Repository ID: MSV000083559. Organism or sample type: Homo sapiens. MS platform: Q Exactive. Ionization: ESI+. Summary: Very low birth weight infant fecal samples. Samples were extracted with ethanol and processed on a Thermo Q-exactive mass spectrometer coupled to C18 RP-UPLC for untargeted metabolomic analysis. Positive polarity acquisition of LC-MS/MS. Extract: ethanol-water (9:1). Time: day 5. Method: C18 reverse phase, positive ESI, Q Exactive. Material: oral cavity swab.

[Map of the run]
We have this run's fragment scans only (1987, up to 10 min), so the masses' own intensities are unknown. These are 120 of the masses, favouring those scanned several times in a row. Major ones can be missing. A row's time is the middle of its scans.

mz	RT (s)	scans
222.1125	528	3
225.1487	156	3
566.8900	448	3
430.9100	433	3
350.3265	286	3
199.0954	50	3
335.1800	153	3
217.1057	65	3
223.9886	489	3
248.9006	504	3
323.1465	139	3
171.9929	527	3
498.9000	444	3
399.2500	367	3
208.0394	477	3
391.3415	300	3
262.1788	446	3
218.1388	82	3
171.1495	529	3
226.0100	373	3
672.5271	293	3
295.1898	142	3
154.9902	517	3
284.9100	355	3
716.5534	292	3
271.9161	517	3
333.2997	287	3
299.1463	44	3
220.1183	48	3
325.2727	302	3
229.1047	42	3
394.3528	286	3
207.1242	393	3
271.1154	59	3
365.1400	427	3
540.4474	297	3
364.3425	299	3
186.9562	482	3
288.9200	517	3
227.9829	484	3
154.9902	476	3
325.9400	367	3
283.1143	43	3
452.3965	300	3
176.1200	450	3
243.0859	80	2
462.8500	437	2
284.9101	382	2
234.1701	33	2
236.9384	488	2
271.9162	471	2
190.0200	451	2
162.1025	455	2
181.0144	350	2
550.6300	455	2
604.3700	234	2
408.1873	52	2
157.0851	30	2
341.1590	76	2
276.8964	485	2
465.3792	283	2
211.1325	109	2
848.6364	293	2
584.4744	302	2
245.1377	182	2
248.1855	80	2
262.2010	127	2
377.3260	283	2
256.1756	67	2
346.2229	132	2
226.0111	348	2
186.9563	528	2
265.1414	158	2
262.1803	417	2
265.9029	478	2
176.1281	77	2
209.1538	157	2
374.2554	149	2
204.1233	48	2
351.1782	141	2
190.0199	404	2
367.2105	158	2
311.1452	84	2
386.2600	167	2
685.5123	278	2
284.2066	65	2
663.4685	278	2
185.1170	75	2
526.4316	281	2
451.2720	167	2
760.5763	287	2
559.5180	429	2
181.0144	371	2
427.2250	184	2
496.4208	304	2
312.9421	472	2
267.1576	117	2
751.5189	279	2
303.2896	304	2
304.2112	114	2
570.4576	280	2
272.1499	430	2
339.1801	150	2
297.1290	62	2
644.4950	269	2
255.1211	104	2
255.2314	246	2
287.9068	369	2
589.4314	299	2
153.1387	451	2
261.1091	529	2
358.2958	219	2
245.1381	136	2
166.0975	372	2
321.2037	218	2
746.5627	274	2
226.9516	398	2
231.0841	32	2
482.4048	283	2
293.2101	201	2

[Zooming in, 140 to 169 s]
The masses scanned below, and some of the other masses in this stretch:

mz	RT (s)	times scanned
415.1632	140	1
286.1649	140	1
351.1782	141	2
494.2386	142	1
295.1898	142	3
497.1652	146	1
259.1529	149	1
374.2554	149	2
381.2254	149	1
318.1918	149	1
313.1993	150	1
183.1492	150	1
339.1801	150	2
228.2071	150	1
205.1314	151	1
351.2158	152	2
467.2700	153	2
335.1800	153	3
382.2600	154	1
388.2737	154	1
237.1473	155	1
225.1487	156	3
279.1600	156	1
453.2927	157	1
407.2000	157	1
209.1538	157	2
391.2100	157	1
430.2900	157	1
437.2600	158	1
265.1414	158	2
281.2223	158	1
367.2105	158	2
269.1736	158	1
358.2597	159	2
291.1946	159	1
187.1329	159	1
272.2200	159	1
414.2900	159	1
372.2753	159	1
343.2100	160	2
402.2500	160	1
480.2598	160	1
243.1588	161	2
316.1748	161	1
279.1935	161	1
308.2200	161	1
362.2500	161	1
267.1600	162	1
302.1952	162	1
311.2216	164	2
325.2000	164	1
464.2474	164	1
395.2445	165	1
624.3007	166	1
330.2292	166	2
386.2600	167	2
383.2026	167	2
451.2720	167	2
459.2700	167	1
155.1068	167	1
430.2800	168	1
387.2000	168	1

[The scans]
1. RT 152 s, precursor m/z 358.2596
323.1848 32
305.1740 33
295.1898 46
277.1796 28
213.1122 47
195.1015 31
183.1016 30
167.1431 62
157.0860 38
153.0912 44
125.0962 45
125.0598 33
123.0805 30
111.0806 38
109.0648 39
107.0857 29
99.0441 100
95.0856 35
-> Ion C19H36NO5+, likely [M+NH4]+ of C19H32O5; structure open.
Peaks:
  95.0856: C7H11+
  99.0441: C5H7O2+
  107.0857: C8H11+
  109.0648: C7H9O+
  111.0806: C7H11O+
  123.0805: C8H11O+
  125.0598: C7H9O2+
  125.0962: C8H13O+
  153.0912: C9H13O2+
  157.0860: C8H13O3+
  167.1431: C11H19O+
  183.1016: C10H15O3+
  195.1015: C11H15O3+
  213.1122: C11H17O4+
  277.1796: C17H25O3+
  295.1898: C17H27O4+

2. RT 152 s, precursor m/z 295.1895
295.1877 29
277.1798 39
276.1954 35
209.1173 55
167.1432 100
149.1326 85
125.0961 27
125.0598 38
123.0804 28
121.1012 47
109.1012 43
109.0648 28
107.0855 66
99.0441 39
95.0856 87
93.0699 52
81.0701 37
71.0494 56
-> Ion C17H27O4+, likely [M+H]+ of C17H26O4; structure open.
Peaks:
  71.0494: C4H7O+
  81.0701: C6H9+
  93.0699: C7H9+
  95.0856: C7H11+
  99.0441: C5H7O2+
  107.0855: C8H11+
  109.0648: C7H9O+
  109.1012: C8H13+
  121.1012: C9H13+
  123.0804: C8H11O+
  125.0598: C7H9O2+
  125.0961: C8H13O+
  149.1326: C11H17+
  167.1432: C11H19O+
  209.1173: C12H17O3+ (loss of C5H10O)
  277.1798: C17H25O3+ (loss of H2O)
  295.1877: precursor

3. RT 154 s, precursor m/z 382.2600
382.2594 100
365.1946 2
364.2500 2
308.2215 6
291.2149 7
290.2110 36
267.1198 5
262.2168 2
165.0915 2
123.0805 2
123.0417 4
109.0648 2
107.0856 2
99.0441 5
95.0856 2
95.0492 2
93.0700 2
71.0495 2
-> Ion formula probably C21H36NO5+.
Peaks:
  71.0495: C4H7O+
  93.0700: C7H9+
  95.0492: C6H7O+
  95.0856: C7H11+
  99.0441: C5H7O2+
  107.0856: C8H11+
  109.0648: C7H9O+
  123.0805: C8H11O+
  165.0915: C10H13O2+
  262.2168: C17H28NO+
  290.2110: C18H28NO2+ (loss of C3H8O3)
  308.2215: C18H30NO3+ (loss of C3H6O2)
  364.2500: C21H34NO4+ (loss of H2O)
  382.2594: precursor

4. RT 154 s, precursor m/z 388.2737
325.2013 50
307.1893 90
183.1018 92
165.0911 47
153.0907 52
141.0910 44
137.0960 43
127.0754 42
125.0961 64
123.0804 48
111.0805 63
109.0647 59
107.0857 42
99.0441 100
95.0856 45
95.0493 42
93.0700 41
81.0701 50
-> Small ions: 107.0857 C8H11+, 95.0856 C7H11+, 93.0700 C7H9+, 81.0701 C6H9+.

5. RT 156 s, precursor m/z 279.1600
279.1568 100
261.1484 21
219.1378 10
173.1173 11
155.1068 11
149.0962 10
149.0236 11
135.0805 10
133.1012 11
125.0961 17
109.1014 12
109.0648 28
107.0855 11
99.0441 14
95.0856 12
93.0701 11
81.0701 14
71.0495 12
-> Losses from the precursor: H2O to 261.1484, C2H4O2 to 219.1378, C6H10O4 to 133.1012. Ranked ion formulas (unconfirmed): C16H23O4+ 0.89. Under C16H23O4+: assigned product ions: 261.1484 C16H21O3+, 219.1378 C14H19O2+, 173.1173 C9H17O3+, 155.1068 C9H15O2+, 149.0962 C10H13O+, 149.0236 C8H5O3+, 135.0805 C9H11O+, 133.1012 C10H13+, 125.0961 C8H13O+, 109.1014 C8H13+, 109.0648 C7H9O+, 107.0855 C8H11+, 99.0441 C5H7O2+, 95.0856 C7H11+, 93.0701 C7H9+, 81.0701 C6H9+, 71.0495 C4H7O+. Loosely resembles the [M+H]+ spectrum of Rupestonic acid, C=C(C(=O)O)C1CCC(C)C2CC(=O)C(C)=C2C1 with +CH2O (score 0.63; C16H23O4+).

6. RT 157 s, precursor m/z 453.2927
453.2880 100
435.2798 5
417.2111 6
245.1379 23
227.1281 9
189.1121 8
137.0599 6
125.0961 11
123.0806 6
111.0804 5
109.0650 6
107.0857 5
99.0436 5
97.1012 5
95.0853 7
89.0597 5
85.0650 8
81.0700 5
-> Small ions: 107.0857 C8H11+, 97.1012 C7H13+, 95.0853 C7H11+, 89.0597 C4H9O2+, 81.0700 C6H9+. Often a marker: 89.0597 (polyethylene glycol unit); isomers are possible. Ranked ion formulas (unconfirmed): C24H41N2O6+ 0.15.

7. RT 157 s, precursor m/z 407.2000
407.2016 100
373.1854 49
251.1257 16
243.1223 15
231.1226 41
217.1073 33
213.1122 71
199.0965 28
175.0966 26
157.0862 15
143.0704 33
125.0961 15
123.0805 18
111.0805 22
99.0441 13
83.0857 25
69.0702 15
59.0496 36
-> Small ions: 83.0857 C6H11+, 69.0702 C5H9+, 59.0496 C3H7O+.

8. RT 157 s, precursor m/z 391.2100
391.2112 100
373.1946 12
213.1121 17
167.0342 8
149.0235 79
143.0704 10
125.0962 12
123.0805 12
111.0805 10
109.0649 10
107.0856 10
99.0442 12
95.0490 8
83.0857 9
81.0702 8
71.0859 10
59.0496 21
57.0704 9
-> Ion formula probably C20H32NaO6+.
Peaks:
  57.0704: C4H9+
  59.0496: C3H7O+
  71.0859: C5H11+
  81.0702: C6H9+
  83.0857: C6H11+
  95.0490: C6H7O+
  99.0442: C5H7O2+
  107.0856: C8H11+
  109.0649: C7H9O+
  111.0805: C7H11O+
  123.0805: C8H11O+
  125.0962: C8H13O+
  143.0704: C7H11O3+
  149.0235: C8H5O3+
  167.0342: C8H7O4+
  213.1121: C11H17O4+
  391.2112: precursor

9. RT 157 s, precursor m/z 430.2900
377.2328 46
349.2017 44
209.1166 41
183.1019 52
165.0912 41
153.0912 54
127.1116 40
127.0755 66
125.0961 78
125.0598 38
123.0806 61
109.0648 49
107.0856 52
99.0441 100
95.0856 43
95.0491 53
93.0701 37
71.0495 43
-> Small ions: 107.0856 C8H11+, 95.0856 C7H11+, 93.0701 C7H9+, 71.0495 C4H7O+. Ranked ion formulas (unconfirmed): C21H40N3O6+ 0.11.

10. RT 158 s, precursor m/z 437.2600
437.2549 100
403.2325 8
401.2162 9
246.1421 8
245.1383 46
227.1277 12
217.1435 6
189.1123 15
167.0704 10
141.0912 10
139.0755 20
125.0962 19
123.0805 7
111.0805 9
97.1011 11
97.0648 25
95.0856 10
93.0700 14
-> Small ions: 97.1011 C7H13+, 95.0856 C7H11+, 93.0700 C7H9+. Ranked ion formulas (unconfirmed): C18H37N4O8+ 0.08.

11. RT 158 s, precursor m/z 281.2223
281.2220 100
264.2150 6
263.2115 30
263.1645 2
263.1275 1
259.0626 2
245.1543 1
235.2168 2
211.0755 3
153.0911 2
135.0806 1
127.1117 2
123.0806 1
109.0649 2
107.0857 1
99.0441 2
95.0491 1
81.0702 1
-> Ion C16H29N2O2+, likely [M+H]+ of C16H28N2O2; structure open.
Peaks:
  81.0702: C6H9+
  95.0491: C6H7O+
  99.0441: C5H7O2+
  107.0857: C8H11+
  109.0649: C7H9O+
  123.0806: C8H11O+
  127.1117: C8H15O+
  135.0806: C9H11O+
  153.0911: C9H13O2+
  235.2168: C15H27N2+ (loss of CH2O2)
  263.2115: C16H27N2O+ (loss of H2O)
  281.2220: precursor

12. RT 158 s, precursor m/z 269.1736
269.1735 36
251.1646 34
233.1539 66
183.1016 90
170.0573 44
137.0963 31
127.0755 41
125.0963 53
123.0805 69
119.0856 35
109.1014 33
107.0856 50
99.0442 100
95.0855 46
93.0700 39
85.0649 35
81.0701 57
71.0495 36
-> Composition C15H25O4+; not identified further.
Peaks:
  71.0495: C4H7O+
  81.0701: C6H9+
  85.0649: C5H9O+
  93.0700: C7H9+
  95.0855: C7H11+
  99.0442: C5H7O2+
  107.0856: C8H11+
  109.1014: C8H13+
  119.0856: C9H11+
  123.0805: C8H11O+
  125.0963: C8H13O+
  127.0755: C7H11O2+
  137.0963: C9H13O+
  170.0573: C8H10O4+•
  183.1016: C10H15O3+ (loss of C5H10O)
  233.1539: C15H21O2+ (loss of 2 H2O)
  251.1646: C15H23O3+ (loss of H2O)
  269.1735: precursor

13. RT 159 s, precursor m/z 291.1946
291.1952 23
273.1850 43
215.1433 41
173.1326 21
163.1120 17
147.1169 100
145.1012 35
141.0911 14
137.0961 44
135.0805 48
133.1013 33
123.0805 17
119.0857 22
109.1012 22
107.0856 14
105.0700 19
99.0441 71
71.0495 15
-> Composition C18H27O3+; not identified further.
Peaks:
  71.0495: C4H7O+
  99.0441: C5H7O2+
  105.0700: C8H9+
  107.0856: C8H11+
  109.1012: C8H13+
  119.0857: C9H11+
  123.0805: C8H11O+
  133.1013: C10H13+
  135.0805: C9H11O+
  137.0961: C9H13O+
  141.0911: C8H13O2+
  145.1012: C11H13+
  147.1169: C11H15+
  163.1120: C11H15O+
  173.1326: C13H17+
  215.1433: C15H19O+ (loss of C3H8O2)
  273.1850: C18H25O2+ (loss of H2O)
  291.1952: precursor

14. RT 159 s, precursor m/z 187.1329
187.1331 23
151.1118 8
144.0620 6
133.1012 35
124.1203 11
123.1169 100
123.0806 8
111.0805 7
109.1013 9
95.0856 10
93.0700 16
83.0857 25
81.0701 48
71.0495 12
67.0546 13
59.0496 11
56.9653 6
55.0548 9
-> Ion C10H19O3+, likely [M+H]+ of C10H18O3; structure open.
Peaks:
  55.0548: C4H7+
  59.0496: C3H7O+
  67.0546: C5H7+
  71.0495: C4H7O+
  81.0701: C6H9+
  83.0857: C6H11+
  93.0700: C7H9+
  95.0856: C7H11+ (loss of C3H8O3)
  109.1013: C8H13+ (loss of C2H6O3)
  111.0805: C7H11O+ (loss of C3H8O2)
  123.0806: C8H11O+
  123.1169: C9H15+ (loss of CH2O2 + H2O)
  133.1012: C10H13+ (loss of 3 H2O)
  151.1118: C10H15O+ (loss of 2 H2O)
  187.1331: precursor

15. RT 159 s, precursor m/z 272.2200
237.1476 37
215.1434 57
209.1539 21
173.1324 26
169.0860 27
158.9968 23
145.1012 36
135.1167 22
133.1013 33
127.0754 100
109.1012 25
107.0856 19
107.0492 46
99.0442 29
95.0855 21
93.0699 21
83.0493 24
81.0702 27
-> Ion C15H30NO3+, likely [M+NH4]+ of C15H26O3; structure open.
Peaks:
  81.0702: C6H9+
  83.0493: C5H7O+
  93.0699: C7H9+
  95.0855: C7H11+
  99.0442: C5H7O2+
  107.0492: C7H7O+
  107.0856: C8H11+
  109.1012: C8H13+
  127.0754: C7H11O2+
  133.1013: C10H13+
  135.1167: C10H15+
  145.1012: C11H13+
  173.1324: C13H17+
  209.1539: C13H21O2+

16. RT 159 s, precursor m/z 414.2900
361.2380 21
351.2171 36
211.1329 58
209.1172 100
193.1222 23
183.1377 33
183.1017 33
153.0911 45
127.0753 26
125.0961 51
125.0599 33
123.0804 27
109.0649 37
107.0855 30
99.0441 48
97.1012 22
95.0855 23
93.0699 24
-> Small ions: 107.0855 C8H11+, 97.1012 C7H13+, 95.0855 C7H11+, 93.0699 C7H9+.

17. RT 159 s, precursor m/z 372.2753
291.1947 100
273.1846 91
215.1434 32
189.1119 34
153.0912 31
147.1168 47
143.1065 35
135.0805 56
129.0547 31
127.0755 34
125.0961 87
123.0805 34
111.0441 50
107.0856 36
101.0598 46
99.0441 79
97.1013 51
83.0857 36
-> Ion C20H38NO5+, likely [M+NH4]+ of C20H34O5; structure open. A better scan would help confirm this.
Peaks:
  83.0857: C6H11+
  97.1013: C7H13+
  99.0441: C5H7O2+
  101.0598: C5H9O2+
  107.0856: C8H11+
  111.0441: C6H7O2+
  123.0805: C8H11O+
  125.0961: C8H13O+
  127.0755: C7H11O2+
  129.0547: C6H9O3+
  135.0805: C9H11O+
  143.1065: C8H15O2+
  147.1168: C11H15+
  153.0912: C9H13O2+
  189.1119: C9H17O4+
  273.1846: C18H25O2+
  291.1947: C18H27O3+

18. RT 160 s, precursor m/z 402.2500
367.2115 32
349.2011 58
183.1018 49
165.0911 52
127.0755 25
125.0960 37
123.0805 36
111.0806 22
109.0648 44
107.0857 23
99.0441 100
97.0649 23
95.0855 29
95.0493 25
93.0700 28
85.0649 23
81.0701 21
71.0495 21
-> Ion C20H36NO7+, likely [M+NH4]+ of C20H32O7; structure open.
Peaks:
  71.0495: C4H7O+
  81.0701: C6H9+
  85.0649: C5H9O+
  93.0700: C7H9+
  95.0493: C6H7O+
  95.0855: C7H11+
  97.0649: C6H9O+
  99.0441: C5H7O2+
  107.0857: C8H11+
  109.0648: C7H9O+
  111.0806: C7H11O+
  123.0805: C8H11O+
  125.0960: C8H13O+
  127.0755: C7H11O2+
  165.0911: C10H13O2+
  183.1018: C10H15O3+
  349.2011: C20H29O5+ (loss of 2 H2O + NH3)
  367.2115: C20H31O6+ (loss of H2O + NH3)

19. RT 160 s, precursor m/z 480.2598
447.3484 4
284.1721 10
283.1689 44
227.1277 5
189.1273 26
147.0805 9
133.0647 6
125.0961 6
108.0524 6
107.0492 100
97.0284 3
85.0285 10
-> Formula C25H34O8, ion [M+NH4]+. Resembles 2-[1,7-bis(4-hydroxyphenyl)heptan-3-yloxy]-6-(hydroxymethyl)oxane-3,4,5-triol (OCC1OC(OC(CCCCc2ccc(O)cc2)CCc2ccc(O)cc2)C(O)C(O)C1O) but not peak for peak; possibly an isomer. Compound class: Phenylpropanoids and polyketides / Diarylheptanoids.
Peaks:
  85.0285: C4H5O2+
  97.0284: C5H5O2+
  107.0492: C7H7O+
  133.0647: C9H9O+
  147.0805: C10H11O+
  189.1273: C13H17O+
  283.1689: C19H23O2+

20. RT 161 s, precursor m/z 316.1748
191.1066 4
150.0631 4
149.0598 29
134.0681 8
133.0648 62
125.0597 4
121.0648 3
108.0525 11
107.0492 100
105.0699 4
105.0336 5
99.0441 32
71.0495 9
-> Ion formula probably C15H26NO6+.
Peaks:
  71.0495: C4H7O+
  99.0441: C5H7O2+
  105.0336: C7H5O+
  107.0492: C7H7O+
  133.0648: C9H9O+
  149.0598: C9H9O2+

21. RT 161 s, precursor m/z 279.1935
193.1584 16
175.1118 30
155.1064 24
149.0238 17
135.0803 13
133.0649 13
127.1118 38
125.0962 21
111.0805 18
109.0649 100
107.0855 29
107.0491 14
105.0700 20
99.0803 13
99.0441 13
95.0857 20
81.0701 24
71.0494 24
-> Composition C17H27O3+; not identified further.
Peaks:
  71.0494: C4H7O+
  81.0701: C6H9+
  95.0857: C7H11+
  99.0441: C5H7O2+
  99.0803: C6H11O+
  105.0700: C8H9+
  107.0491: C7H7O+
  107.0855: C8H11+
  109.0649: C7H9O+
  111.0805: C7H11O+
  125.0962: C8H13O+
  127.1118: C8H15O+
  133.0649: C9H9O+
  135.0803: C9H11O+
  155.1064: C9H15O2+
  175.1118: C12H15O+
  193.1584: C13H21O+ (loss of C4H6O2)

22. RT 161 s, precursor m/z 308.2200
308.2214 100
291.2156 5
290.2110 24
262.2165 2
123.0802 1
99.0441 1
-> Ion C18H30NO3+, likely [M+H]+ of C18H29NO3; structure open.
Ranked candidates for C18H29NO3 [M+H]+:
  1-hydroxy-12-(5-hydroxy-6-methylpyridin-2-yl)dodecan-6-one, Cc1nc(CCCCCCC(=O)CCCCCO)ccc1O, p=6%
  12-(4-hydroxyanilino)dodecanoic acid, O=C(O)CCCCCCCCCCCNc1ccc(O)cc1, p=4%
  O=C(O)CC1(CN2CC3(CCCCC3)CC2=O)CCCCC1, p=3%
  none of these, p=87%
Peaks:
  99.0441: C5H7O2+
  262.2165: C17H28NO+ (loss of CH2O2)
  290.2110: C18H28NO2+ (loss of H2O)
  308.2214: precursor

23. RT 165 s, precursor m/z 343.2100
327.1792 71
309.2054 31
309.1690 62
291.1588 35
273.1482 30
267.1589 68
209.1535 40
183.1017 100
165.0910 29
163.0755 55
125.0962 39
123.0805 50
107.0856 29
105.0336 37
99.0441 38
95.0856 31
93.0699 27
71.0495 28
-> Composition C18H31O6+; not identified further.
Peaks:
  71.0495: C4H7O+
  93.0699: C7H9+
  95.0856: C7H11+
  99.0441: C5H7O2+
  105.0336: C7H5O+
  107.0856: C8H11+
  123.0805: C8H11O+
  125.0962: C8H13O+
  163.0755: C10H11O2+
  165.0910: C10H13O2+
  183.1017: C10H15O3+
  209.1535: C13H21O2+
  267.1589: C15H23O4+ (loss of C3H8O2)
  273.1482: C17H21O3+
  291.1588: C17H23O4+
  309.1690: C17H25O5+
  327.1792: C17H27O6+ (loss of CH4)

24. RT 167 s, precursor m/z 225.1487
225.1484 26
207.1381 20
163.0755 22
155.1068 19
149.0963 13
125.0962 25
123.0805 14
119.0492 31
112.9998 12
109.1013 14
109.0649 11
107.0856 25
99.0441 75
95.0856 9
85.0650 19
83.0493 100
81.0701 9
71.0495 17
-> Composition C13H21O3+; not identified further.
Peaks:
  71.0495: C4H7O+
  81.0701: C6H9+
  83.0493: C5H7O+
  85.0650: C5H9O+
  95.0856: C7H11+
  99.0441: C5H7O2+
  107.0856: C8H11+
  109.0649: C7H9O+
  109.1013: C8H13+
  119.0492: C8H7O+
  123.0805: C8H11O+
  125.0962: C8H13O+
  149.0963: C10H13O+ (loss of C3H8O2)
  155.1068: C9H15O2+ (loss of C4H6O)
  163.0755: C10H11O2+
  207.1381: C13H19O2+ (loss of H2O)
  225.1484: precursor

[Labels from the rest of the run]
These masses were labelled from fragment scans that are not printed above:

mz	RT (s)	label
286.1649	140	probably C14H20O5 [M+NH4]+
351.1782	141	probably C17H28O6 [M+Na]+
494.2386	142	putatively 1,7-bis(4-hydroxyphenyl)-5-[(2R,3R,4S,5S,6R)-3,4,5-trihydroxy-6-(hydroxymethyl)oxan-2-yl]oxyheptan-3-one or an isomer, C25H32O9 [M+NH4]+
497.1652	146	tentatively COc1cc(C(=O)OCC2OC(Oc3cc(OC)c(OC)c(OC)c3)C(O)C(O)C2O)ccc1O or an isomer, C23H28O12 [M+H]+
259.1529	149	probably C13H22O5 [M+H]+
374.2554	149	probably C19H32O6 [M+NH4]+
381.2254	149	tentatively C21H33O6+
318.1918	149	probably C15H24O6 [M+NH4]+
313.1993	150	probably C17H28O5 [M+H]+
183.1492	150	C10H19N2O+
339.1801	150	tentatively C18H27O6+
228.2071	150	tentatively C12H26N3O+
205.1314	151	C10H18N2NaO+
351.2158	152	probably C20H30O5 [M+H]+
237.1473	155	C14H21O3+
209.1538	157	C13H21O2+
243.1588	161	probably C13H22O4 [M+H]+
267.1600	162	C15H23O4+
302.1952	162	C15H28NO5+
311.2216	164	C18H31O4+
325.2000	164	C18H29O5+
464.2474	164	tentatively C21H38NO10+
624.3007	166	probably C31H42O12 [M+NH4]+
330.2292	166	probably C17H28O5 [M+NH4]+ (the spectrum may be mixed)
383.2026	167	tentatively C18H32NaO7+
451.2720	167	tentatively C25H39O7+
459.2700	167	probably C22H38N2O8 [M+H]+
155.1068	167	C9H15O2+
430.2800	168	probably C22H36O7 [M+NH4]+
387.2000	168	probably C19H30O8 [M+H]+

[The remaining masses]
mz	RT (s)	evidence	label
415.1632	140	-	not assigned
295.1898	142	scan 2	probably C17H26O4 [M+H]+
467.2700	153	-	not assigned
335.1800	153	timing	probably [M+Na]+ of the molecule that gives 313.1993 (C17H28O5)
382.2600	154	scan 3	tentatively C21H36NO5+
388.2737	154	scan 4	not assigned
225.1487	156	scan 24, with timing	probably [M+H-H2O]+ of the molecule that gives 243.1588 (C13H22O4)
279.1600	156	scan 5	not assigned
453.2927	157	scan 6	not assigned
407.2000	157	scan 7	not assigned
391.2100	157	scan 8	tentatively C20H32NaO6+
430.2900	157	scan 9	not assigned
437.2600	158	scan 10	not assigned
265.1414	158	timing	probably [M+Na]+ of the molecule that gives 243.1588 (C13H22O4)
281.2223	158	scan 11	probably C16H28N2O2 [M+H]+
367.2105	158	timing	probably [M+H-H2O]+ of the molecule that gives 402.2500 (C20H32O7)
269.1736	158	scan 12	C15H25O4+
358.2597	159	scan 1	probably C19H32O5 [M+NH4]+
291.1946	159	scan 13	C18H27O3+
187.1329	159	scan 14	probably C10H18O3 [M+H]+
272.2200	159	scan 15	probably C15H26O3 [M+NH4]+
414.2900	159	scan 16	not assigned
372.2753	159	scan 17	probably C20H34O5 [M+NH4]+
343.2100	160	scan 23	C18H31O6+
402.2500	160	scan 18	probably C20H32O7 [M+NH4]+
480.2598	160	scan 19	tentatively 2-[1,7-bis(4-hydroxyphenyl)heptan-3-yloxy]-6-(hydroxymethyl)oxane-3,4,5-triol or an isomer, C25H34O8 [M+NH4]+
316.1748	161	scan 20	tentatively C15H26NO6+
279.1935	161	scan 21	C17H27O3+
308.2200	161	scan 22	probably C18H29NO3 [M+H]+
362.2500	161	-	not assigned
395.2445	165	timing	probably [M+H-H2O]+ of the molecule that gives 430.2800 (C22H36O7)
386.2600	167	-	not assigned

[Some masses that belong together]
- At 150 s, 2 masses probably come from one molecule, C17H28O5: 313.1993 [M+H]+ and 335.1800 [M+Na]+.
- At 160 s, 2 masses probably come from one molecule, C20H32O7: 402.2500 [M+NH4]+ and 367.2105 [M+H-H2O]+.
- At 161 s, 3 masses probably come from one molecule, C13H22O4: 243.1588 [M+H]+, 265.1414 [M+Na]+ and 225.1487 [M+H-H2O]+.
- At 168 s, 2 masses probably come from one molecule, C22H36O7: 430.2800 [M+NH4]+ and 395.2445 [M+H-H2O]+.